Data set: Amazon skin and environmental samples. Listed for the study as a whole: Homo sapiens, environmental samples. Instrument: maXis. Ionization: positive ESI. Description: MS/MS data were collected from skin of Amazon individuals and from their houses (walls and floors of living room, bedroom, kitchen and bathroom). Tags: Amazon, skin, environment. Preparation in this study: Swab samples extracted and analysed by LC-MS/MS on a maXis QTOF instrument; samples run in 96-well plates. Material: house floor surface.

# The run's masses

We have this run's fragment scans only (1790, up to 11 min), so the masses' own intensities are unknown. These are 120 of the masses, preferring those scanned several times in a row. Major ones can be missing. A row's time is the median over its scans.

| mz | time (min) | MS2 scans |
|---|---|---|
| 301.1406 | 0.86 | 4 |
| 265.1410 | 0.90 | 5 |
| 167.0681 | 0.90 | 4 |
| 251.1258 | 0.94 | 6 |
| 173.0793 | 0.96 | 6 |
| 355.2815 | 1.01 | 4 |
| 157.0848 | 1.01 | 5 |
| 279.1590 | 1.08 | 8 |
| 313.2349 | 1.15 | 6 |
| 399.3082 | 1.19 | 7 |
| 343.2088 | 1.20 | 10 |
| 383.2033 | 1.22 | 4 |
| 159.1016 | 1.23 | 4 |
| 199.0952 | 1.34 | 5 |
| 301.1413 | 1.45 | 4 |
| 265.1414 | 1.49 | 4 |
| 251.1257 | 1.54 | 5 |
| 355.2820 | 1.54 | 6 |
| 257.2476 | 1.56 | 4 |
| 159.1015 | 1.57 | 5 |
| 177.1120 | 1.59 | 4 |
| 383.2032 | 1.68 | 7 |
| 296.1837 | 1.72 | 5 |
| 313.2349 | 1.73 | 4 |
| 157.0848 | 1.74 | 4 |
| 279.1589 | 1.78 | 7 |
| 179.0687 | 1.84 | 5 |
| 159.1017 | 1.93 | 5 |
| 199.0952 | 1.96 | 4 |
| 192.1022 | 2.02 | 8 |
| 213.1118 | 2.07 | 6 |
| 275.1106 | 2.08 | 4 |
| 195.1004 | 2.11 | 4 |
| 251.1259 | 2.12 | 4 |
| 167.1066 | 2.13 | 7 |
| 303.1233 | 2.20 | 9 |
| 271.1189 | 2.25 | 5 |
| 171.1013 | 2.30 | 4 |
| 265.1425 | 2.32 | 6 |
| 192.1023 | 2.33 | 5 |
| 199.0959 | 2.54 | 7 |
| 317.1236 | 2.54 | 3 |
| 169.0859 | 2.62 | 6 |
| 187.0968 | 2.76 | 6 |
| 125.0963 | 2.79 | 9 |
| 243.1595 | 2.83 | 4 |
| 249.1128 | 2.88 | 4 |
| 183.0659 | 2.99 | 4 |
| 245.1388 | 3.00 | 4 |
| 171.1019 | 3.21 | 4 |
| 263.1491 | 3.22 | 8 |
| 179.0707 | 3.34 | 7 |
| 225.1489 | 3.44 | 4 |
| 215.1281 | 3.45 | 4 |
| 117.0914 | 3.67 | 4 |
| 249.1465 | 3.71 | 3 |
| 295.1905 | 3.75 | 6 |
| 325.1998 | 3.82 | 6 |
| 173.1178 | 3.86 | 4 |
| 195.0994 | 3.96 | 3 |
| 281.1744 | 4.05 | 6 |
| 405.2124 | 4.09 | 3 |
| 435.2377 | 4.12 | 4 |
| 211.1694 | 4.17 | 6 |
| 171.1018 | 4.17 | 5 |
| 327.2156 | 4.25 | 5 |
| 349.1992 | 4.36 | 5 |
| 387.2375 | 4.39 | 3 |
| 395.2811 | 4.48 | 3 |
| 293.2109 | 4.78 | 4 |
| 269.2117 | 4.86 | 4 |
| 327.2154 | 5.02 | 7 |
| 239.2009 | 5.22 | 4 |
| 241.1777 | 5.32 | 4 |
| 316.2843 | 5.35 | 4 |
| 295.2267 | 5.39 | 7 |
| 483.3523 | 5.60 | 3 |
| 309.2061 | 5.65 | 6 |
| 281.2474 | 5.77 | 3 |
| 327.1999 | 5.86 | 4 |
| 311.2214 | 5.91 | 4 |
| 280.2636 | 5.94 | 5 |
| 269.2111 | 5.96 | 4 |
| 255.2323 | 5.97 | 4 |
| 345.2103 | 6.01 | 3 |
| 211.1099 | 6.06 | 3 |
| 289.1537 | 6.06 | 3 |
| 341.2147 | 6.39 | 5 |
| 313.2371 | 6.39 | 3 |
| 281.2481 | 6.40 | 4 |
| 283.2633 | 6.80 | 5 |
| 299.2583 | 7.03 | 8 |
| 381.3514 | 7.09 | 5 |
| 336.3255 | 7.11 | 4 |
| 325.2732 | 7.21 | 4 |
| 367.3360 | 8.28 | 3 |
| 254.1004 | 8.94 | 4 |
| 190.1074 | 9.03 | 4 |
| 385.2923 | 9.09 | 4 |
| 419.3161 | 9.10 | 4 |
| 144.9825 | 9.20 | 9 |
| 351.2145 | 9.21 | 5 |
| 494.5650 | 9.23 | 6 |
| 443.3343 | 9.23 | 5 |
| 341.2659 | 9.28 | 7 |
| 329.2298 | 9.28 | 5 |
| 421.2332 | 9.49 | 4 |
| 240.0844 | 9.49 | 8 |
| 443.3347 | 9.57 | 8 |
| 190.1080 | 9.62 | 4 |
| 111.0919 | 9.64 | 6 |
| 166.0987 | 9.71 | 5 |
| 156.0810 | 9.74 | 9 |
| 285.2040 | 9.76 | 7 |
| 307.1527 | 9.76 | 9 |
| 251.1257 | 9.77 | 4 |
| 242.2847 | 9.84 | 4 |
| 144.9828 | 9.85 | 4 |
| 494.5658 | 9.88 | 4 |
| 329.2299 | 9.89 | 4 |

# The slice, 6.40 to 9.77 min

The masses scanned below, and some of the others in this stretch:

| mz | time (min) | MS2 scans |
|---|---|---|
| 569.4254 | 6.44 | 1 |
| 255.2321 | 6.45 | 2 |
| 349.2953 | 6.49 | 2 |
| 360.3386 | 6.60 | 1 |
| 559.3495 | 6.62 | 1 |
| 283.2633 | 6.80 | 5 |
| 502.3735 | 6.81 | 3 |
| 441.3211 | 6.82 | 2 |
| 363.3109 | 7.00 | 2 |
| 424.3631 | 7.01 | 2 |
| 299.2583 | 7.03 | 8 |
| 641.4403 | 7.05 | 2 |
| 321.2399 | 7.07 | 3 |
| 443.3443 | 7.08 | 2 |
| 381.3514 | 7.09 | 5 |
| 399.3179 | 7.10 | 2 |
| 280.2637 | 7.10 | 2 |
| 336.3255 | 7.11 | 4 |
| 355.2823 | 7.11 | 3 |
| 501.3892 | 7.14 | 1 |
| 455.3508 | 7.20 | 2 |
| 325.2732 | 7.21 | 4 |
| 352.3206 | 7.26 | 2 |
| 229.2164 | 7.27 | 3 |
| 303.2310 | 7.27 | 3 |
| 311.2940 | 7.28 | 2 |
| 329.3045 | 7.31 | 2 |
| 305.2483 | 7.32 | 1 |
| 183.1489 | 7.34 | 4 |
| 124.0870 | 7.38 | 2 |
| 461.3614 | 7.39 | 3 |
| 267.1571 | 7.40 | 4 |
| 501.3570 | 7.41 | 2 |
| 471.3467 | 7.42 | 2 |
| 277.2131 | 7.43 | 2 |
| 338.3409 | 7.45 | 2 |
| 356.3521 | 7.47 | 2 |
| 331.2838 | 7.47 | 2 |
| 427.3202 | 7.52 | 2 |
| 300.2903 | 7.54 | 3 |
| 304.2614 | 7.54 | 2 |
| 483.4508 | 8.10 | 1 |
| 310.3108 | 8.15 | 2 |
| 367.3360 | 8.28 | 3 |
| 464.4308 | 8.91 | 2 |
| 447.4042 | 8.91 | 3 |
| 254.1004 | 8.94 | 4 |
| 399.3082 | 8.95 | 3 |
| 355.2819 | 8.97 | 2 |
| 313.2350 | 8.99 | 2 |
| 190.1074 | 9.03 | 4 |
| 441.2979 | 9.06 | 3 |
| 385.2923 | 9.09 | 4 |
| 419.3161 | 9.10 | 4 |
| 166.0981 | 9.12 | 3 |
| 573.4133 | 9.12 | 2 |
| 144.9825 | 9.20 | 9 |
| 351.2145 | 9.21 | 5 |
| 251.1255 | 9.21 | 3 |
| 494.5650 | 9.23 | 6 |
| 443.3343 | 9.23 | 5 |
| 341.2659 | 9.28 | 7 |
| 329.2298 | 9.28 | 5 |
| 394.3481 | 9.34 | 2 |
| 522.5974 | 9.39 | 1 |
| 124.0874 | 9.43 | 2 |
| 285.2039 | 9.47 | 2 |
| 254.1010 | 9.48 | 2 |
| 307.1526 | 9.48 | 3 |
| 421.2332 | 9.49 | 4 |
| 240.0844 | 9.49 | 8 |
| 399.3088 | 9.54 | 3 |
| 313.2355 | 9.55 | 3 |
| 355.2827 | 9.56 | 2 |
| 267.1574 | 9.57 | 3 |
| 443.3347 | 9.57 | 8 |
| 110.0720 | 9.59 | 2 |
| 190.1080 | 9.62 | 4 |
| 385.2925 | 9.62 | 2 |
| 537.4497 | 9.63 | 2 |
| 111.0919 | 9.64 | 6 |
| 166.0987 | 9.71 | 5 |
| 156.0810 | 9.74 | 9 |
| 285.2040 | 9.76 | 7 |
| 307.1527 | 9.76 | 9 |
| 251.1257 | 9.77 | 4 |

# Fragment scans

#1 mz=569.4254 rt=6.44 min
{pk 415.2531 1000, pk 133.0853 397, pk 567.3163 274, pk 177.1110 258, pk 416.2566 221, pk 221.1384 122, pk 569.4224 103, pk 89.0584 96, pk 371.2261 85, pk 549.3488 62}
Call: Tentative composition C29H61O10+.
Peak formulas, by exact mass: m/z 133.0853 C6H13O3+ | m/z 177.1110 C8H17O4+ | m/z 221.1384 C10H21O5+ | m/z 371.2261 C16H35O9+ | m/z 415.2531 C18H39O10+ | m/z 569.4224 C29H61O10+ (precursor)

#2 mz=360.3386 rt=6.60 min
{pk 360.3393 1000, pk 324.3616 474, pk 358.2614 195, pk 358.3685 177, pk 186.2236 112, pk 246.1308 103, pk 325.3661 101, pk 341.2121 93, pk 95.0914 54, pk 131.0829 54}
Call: Mass differences fit HCl to 324.3616.

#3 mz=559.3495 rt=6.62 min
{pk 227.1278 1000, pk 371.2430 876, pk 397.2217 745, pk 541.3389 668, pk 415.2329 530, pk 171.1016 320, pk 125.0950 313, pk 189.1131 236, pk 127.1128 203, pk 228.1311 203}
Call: Tentative composition C29H51O10+.
Peak formulas, by exact mass: m/z 127.1128 C8H15O+ | m/z 171.1016 C9H15O3+ | m/z 189.1131 C9H17O4+ | m/z 227.1278 C12H19O4+ | m/z 371.2430 C20H35O6+ | m/z 397.2217 C21H33O7+ | m/z 415.2329 C21H35O8+ | m/z 541.3389 C29H49O9+ (loss of H2O)

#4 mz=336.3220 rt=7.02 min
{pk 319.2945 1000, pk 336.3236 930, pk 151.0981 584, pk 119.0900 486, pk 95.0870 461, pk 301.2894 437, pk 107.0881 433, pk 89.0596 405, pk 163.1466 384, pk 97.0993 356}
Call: Mass differences fit NH3 to 319.2945. Small ions: 89.0596 C4H9O2+.

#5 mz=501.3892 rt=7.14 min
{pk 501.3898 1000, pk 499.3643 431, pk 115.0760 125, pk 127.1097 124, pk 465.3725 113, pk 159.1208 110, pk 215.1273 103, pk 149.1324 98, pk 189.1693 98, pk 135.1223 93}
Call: Small ions: 149.1324 C11H17+, 115.0760 C6H11O2+.

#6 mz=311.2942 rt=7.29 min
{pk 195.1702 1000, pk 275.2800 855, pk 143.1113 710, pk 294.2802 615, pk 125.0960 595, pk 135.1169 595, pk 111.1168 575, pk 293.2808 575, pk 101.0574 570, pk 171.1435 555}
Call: Composition C20H39O2+; not identified further. Much of the strong signal is not assigned to this ion.

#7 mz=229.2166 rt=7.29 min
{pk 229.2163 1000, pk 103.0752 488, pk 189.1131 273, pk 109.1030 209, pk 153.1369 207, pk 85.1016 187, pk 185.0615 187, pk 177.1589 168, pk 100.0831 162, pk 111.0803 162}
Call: C14H29O2+; most likely C14H28O2 as [M+H]+. No structure assigned.

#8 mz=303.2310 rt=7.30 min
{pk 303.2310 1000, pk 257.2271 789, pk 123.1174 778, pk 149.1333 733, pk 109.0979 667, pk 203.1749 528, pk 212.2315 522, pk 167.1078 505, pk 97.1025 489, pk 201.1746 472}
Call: Composition C20H31O2+; not identified further. Much of the strong signal is not assigned to this ion.

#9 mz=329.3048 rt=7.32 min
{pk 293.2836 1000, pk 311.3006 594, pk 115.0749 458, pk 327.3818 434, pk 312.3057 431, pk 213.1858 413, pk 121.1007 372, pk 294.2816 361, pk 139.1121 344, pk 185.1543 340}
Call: Tentative composition C20H41O3+. Much of the strong signal is not assigned to this ion.

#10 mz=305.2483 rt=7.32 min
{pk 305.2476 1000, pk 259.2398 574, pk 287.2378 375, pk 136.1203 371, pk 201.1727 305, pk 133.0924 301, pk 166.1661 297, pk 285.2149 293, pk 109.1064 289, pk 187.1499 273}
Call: Composition C20H33O2+; not identified further. Much of the strong signal is not assigned to this ion.

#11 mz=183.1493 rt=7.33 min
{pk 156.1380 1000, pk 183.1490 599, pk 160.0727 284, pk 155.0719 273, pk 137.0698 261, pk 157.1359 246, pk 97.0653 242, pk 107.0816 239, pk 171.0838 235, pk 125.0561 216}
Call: Composition C10H19N2O+; not identified further. A better scan would help confirm this.

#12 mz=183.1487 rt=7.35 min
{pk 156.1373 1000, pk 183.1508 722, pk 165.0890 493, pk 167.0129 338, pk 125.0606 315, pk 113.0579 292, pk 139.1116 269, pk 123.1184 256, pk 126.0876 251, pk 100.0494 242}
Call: Mass differences fit HCN to 156.1373.

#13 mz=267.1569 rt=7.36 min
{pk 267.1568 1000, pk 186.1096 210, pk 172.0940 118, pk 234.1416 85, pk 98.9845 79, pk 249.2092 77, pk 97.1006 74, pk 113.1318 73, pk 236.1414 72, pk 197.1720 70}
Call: Small ions: 113.1318 C8H17+, 97.1006 C7H13+.

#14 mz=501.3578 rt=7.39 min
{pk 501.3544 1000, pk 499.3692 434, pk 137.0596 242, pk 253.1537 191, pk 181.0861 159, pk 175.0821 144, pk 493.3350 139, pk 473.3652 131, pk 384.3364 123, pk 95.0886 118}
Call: No confident match or formula.

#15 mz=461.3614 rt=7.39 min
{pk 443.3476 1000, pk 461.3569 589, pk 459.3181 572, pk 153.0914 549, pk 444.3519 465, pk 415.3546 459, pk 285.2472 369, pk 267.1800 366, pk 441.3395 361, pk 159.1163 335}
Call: Mass differences fit CH2O2 to 415.3546. Small ions: 159.1163 C12H15+.

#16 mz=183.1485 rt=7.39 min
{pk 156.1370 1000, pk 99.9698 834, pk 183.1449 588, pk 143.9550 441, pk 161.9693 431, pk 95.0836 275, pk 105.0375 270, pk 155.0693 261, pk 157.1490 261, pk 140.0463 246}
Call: Mass differences fit HCN to 156.1370.

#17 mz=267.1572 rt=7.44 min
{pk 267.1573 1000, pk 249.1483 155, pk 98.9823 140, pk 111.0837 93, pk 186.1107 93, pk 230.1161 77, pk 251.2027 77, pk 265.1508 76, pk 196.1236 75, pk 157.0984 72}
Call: Unassigned.

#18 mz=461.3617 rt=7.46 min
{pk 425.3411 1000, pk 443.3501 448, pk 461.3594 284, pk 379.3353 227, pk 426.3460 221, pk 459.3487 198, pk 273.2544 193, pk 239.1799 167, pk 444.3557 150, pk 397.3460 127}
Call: Tentative composition C29H49O4+.
Peak formulas, by exact mass: m/z 239.1799 C18H23+ | m/z 379.3353 C28H43+ | m/z 397.3460 C28H45O+ (loss of CH2O2 + H2O) | m/z 425.3411 C29H45O2+ (loss of 2 H2O) | m/z 443.3501 C29H47O3+ (loss of H2O) | m/z 461.3594 C29H49O4+ (precursor)

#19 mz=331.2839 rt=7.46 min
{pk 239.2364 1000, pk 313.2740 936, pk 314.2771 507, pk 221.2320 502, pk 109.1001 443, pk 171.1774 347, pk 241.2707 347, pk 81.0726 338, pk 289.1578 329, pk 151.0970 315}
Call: Composition C19H39O4+; not identified further. Much of the strong signal is not assigned to this ion.

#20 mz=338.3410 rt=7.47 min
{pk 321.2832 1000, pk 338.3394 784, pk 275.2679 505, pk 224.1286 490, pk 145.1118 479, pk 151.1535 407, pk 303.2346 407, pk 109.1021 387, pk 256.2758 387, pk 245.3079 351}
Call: Tentative composition C22H44NO+. A better scan would help confirm this. Much of the strong signal is not assigned to this ion.

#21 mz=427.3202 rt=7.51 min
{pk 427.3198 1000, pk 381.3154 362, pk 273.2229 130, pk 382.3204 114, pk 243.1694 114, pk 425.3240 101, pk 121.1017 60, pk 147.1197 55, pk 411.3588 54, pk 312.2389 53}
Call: Tentative composition C28H43O3+.

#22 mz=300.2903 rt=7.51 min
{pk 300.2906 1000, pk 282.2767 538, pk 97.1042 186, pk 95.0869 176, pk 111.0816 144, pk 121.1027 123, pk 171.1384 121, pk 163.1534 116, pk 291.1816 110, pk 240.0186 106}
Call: Composition C18H38NO2+; not identified further. A better scan would help confirm this.

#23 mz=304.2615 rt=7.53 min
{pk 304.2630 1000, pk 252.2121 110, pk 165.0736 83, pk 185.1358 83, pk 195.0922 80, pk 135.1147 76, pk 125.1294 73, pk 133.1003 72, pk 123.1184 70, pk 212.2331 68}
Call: Composition C18H35NNaO+; not identified further. Another ion of the same compound would help confirm this.

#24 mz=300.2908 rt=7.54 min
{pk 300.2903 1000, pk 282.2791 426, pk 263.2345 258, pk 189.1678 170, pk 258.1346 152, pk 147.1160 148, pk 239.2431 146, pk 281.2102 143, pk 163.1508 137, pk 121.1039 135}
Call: Composition C18H38NO2+; not identified further. Much of the strong signal is not assigned to this ion.

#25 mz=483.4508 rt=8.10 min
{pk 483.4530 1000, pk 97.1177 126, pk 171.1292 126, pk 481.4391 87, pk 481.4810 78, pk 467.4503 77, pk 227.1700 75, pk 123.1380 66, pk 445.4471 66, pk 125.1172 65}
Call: Unknown.

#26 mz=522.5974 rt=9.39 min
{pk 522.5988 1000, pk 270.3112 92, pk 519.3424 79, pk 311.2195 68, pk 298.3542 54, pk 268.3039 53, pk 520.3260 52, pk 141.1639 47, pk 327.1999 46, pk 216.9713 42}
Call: Tentative composition C36H76N+.

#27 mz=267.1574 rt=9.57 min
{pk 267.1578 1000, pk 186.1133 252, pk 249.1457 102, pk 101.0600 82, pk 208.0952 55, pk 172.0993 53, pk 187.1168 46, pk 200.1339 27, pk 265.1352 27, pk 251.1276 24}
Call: Tentative composition C15H23O4+. The call may need more than this one scan.

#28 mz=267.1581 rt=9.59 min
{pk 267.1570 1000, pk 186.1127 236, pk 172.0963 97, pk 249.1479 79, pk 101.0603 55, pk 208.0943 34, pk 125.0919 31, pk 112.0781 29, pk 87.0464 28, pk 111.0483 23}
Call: Mass differences fit H2O to 249.1479. Small ions: 101.0603 C5H9O2+.

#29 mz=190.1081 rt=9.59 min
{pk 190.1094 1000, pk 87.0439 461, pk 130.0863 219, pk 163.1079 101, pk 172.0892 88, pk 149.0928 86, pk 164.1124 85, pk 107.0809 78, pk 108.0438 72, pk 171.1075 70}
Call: Mass differences fit C2H4O2 to 130.0863. Small ions: 87.0439 C4H7O2+. Candidate ion formulas, none certain: C8H16NO4+, score 0.14.

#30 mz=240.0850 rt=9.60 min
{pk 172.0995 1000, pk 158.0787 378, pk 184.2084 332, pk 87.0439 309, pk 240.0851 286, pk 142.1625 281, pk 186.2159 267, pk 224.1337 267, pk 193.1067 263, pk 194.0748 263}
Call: Small ions: 87.0439 C4H7O2+.

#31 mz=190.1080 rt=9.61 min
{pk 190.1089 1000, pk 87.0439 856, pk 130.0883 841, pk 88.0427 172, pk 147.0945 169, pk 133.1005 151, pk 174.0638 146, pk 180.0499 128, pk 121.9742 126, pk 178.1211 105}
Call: Small ions: 133.1005 C10H13+, 87.0439 C4H7O2+.

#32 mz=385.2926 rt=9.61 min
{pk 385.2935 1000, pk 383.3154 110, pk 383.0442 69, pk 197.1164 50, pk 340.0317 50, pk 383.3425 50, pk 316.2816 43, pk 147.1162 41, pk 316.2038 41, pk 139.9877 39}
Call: Small ions: 147.1162 C11H15+.

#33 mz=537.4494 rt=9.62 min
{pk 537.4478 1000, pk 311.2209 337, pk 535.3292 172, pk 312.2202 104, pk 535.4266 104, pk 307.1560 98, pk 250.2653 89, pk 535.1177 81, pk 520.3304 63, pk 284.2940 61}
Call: No annotation.

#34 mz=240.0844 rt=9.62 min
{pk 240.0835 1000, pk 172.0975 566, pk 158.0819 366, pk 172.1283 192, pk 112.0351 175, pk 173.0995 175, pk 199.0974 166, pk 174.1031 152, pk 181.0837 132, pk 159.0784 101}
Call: Small ions: 172.0975 C8H14NO3+, 158.0819 C7H12NO3+.

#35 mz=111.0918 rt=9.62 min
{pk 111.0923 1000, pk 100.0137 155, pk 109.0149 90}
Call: Tentative composition C6H11N2+. A better scan would help confirm this.

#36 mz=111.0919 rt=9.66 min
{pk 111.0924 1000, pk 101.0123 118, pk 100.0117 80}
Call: Tentative composition C6H11N2+. A better scan would help confirm this.

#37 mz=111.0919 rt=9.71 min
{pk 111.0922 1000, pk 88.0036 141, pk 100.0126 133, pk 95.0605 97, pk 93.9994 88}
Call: Composition C6H11N2+; not identified further.

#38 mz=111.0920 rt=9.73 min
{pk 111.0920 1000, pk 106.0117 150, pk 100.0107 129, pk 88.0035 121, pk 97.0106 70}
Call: Tentative composition C6H11N2+.

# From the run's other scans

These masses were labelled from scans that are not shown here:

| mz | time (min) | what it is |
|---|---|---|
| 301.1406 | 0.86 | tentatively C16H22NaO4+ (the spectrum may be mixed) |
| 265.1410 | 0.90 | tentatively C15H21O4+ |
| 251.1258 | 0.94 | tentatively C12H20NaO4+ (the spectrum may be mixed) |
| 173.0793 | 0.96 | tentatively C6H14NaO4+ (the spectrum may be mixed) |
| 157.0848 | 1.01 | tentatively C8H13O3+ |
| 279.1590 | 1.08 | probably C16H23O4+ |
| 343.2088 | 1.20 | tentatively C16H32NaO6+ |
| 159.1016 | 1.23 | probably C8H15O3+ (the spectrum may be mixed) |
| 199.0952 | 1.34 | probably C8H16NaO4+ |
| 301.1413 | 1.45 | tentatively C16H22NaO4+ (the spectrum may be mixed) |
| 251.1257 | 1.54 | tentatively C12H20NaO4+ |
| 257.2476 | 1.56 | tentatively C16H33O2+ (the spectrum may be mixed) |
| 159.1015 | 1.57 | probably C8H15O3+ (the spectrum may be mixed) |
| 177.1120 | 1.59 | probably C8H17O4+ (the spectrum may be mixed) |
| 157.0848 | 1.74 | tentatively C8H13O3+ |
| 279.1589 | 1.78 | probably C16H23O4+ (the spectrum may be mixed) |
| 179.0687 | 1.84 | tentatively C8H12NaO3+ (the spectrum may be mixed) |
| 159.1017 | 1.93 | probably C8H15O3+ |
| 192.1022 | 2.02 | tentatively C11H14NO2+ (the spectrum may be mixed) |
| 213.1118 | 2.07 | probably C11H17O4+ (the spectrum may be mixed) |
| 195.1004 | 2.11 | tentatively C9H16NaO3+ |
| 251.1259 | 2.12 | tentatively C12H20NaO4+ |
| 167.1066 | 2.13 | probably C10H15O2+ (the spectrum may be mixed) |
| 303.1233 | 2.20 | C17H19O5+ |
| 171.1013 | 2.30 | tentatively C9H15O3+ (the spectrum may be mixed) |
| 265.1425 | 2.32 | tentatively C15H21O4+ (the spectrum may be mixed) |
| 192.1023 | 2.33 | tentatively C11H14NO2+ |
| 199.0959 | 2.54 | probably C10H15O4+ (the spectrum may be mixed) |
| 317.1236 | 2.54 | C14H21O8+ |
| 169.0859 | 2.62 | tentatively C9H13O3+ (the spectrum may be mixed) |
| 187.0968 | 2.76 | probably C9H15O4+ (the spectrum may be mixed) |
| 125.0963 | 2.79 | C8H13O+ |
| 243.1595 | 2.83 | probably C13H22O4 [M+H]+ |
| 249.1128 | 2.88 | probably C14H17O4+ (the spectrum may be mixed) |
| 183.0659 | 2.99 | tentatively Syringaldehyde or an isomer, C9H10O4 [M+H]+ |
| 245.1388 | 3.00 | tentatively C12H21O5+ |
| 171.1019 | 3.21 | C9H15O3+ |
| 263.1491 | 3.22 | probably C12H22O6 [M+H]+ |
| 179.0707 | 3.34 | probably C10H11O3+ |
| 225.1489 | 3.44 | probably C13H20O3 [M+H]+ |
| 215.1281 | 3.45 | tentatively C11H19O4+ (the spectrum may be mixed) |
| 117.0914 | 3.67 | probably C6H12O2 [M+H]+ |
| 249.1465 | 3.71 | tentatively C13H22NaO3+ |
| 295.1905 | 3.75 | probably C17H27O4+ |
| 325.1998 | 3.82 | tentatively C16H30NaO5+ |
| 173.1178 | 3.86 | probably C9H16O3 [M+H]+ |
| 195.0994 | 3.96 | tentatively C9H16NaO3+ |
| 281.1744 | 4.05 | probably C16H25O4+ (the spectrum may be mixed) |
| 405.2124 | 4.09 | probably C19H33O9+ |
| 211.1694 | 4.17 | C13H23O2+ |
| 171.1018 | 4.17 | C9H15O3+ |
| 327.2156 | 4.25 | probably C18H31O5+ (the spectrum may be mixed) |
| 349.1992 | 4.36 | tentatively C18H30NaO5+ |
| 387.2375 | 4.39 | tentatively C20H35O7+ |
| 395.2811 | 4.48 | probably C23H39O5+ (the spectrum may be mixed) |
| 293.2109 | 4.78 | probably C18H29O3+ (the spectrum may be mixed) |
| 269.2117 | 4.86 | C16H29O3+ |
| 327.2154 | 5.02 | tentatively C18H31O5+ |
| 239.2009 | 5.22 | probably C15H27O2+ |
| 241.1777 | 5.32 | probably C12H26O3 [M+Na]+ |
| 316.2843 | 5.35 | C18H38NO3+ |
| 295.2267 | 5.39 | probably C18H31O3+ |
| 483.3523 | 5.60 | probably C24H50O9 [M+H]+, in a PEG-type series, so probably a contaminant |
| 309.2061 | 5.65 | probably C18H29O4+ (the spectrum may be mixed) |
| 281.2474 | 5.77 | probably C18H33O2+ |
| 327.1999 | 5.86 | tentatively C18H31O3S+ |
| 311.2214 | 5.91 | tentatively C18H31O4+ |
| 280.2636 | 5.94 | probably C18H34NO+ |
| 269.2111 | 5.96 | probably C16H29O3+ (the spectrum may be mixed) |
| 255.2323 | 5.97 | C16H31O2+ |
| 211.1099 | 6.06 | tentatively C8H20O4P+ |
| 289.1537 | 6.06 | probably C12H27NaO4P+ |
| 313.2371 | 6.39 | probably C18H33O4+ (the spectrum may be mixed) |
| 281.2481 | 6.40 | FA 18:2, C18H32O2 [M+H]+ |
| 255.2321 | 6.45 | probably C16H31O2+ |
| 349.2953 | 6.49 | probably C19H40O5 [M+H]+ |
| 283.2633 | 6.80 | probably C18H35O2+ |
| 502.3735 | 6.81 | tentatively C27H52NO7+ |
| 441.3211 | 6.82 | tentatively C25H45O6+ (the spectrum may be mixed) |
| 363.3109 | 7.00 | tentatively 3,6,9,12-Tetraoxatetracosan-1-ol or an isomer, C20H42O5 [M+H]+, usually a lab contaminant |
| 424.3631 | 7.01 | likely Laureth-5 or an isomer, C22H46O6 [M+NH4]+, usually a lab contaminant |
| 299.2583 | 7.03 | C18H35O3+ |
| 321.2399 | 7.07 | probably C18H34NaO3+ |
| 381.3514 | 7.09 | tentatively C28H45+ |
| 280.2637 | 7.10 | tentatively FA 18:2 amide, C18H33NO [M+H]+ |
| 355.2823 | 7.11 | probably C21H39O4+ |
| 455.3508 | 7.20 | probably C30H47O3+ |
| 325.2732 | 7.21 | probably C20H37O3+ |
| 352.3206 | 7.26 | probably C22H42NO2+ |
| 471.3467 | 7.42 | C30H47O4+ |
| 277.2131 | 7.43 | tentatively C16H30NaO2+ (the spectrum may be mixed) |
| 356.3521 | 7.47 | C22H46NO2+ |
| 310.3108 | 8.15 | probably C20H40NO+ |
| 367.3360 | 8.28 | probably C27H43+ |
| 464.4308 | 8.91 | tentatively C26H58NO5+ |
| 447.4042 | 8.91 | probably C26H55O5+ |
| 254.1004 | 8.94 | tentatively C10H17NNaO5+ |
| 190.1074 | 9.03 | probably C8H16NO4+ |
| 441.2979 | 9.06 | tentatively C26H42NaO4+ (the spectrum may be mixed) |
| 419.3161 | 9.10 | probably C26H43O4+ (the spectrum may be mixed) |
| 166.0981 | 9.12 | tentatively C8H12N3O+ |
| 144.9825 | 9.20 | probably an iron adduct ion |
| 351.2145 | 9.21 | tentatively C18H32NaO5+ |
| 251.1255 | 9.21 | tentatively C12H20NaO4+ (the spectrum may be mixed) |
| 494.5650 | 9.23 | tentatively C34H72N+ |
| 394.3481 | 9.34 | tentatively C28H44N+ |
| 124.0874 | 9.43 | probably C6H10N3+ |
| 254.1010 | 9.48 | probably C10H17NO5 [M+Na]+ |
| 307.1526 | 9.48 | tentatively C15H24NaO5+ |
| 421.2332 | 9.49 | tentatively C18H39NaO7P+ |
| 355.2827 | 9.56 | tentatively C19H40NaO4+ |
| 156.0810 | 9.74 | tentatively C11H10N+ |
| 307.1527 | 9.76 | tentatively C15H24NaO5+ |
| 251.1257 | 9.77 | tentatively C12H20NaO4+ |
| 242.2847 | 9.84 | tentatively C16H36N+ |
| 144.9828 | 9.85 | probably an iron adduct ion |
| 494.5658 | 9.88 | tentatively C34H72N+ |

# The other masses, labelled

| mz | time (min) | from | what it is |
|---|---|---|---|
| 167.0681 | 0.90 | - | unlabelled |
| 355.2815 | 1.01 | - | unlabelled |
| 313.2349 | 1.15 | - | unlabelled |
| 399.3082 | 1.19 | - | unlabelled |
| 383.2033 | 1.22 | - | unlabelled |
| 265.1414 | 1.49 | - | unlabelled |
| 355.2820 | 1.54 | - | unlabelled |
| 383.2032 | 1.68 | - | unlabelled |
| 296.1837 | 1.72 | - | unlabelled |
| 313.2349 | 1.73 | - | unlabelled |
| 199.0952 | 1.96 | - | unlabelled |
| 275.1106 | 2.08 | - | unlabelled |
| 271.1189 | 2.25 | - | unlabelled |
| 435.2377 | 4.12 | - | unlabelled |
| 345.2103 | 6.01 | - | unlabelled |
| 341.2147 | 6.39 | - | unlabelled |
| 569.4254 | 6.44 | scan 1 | tentatively C29H61O10+ |
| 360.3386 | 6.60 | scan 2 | unlabelled |
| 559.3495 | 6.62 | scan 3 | tentatively C29H51O10+ |
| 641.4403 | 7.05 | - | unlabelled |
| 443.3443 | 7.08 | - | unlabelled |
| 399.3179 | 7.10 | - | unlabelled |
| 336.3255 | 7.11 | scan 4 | unlabelled |
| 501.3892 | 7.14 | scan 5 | unlabelled |
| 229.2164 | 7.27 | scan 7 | probably C14H28O2 [M+H]+ |
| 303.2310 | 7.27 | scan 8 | probably C20H31O2+ (the spectrum may be mixed) |
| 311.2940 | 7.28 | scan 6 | probably C20H39O2+ (the spectrum may be mixed) |
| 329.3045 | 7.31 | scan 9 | tentatively C20H41O3+ (the spectrum may be mixed) |
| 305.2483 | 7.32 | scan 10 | probably C20H33O2+ (the spectrum may be mixed) |
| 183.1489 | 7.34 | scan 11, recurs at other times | probably C10H19N2O+ (perhaps background, or a peak's tail) |
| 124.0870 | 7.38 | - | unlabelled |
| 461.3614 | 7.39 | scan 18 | tentatively C29H49O4+ |
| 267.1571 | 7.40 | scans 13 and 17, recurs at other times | unlabelled (perhaps background, or a peak's tail) |
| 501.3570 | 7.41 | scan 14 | unlabelled |
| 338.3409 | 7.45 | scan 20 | tentatively C22H44NO+ (the spectrum may be mixed) |
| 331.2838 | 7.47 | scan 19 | probably C19H39O4+ (the spectrum may be mixed) |
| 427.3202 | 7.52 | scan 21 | tentatively C28H43O3+ |
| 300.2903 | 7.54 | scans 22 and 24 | probably C18H38NO2+ |
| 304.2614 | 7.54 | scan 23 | probably C18H35NNaO+ |
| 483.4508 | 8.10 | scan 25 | unlabelled |
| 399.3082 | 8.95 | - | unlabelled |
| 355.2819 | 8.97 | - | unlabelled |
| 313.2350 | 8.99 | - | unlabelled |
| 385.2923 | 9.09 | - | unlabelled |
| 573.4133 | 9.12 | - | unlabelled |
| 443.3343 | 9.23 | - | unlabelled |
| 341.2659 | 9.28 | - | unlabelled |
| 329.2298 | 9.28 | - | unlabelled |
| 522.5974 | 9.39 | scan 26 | tentatively C36H76N+ |
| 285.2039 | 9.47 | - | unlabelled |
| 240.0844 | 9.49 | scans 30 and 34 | unlabelled |
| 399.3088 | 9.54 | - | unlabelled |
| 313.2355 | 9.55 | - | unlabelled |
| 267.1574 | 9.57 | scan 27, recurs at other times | tentatively C15H23O4+ (perhaps background, or a peak's tail) |
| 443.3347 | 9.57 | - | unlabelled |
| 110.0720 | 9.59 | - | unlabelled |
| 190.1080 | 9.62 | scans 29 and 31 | unlabelled |
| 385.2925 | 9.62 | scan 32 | unlabelled |
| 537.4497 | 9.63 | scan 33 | unlabelled |
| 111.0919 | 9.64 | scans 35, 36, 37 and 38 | tentatively C6H11N2+ |
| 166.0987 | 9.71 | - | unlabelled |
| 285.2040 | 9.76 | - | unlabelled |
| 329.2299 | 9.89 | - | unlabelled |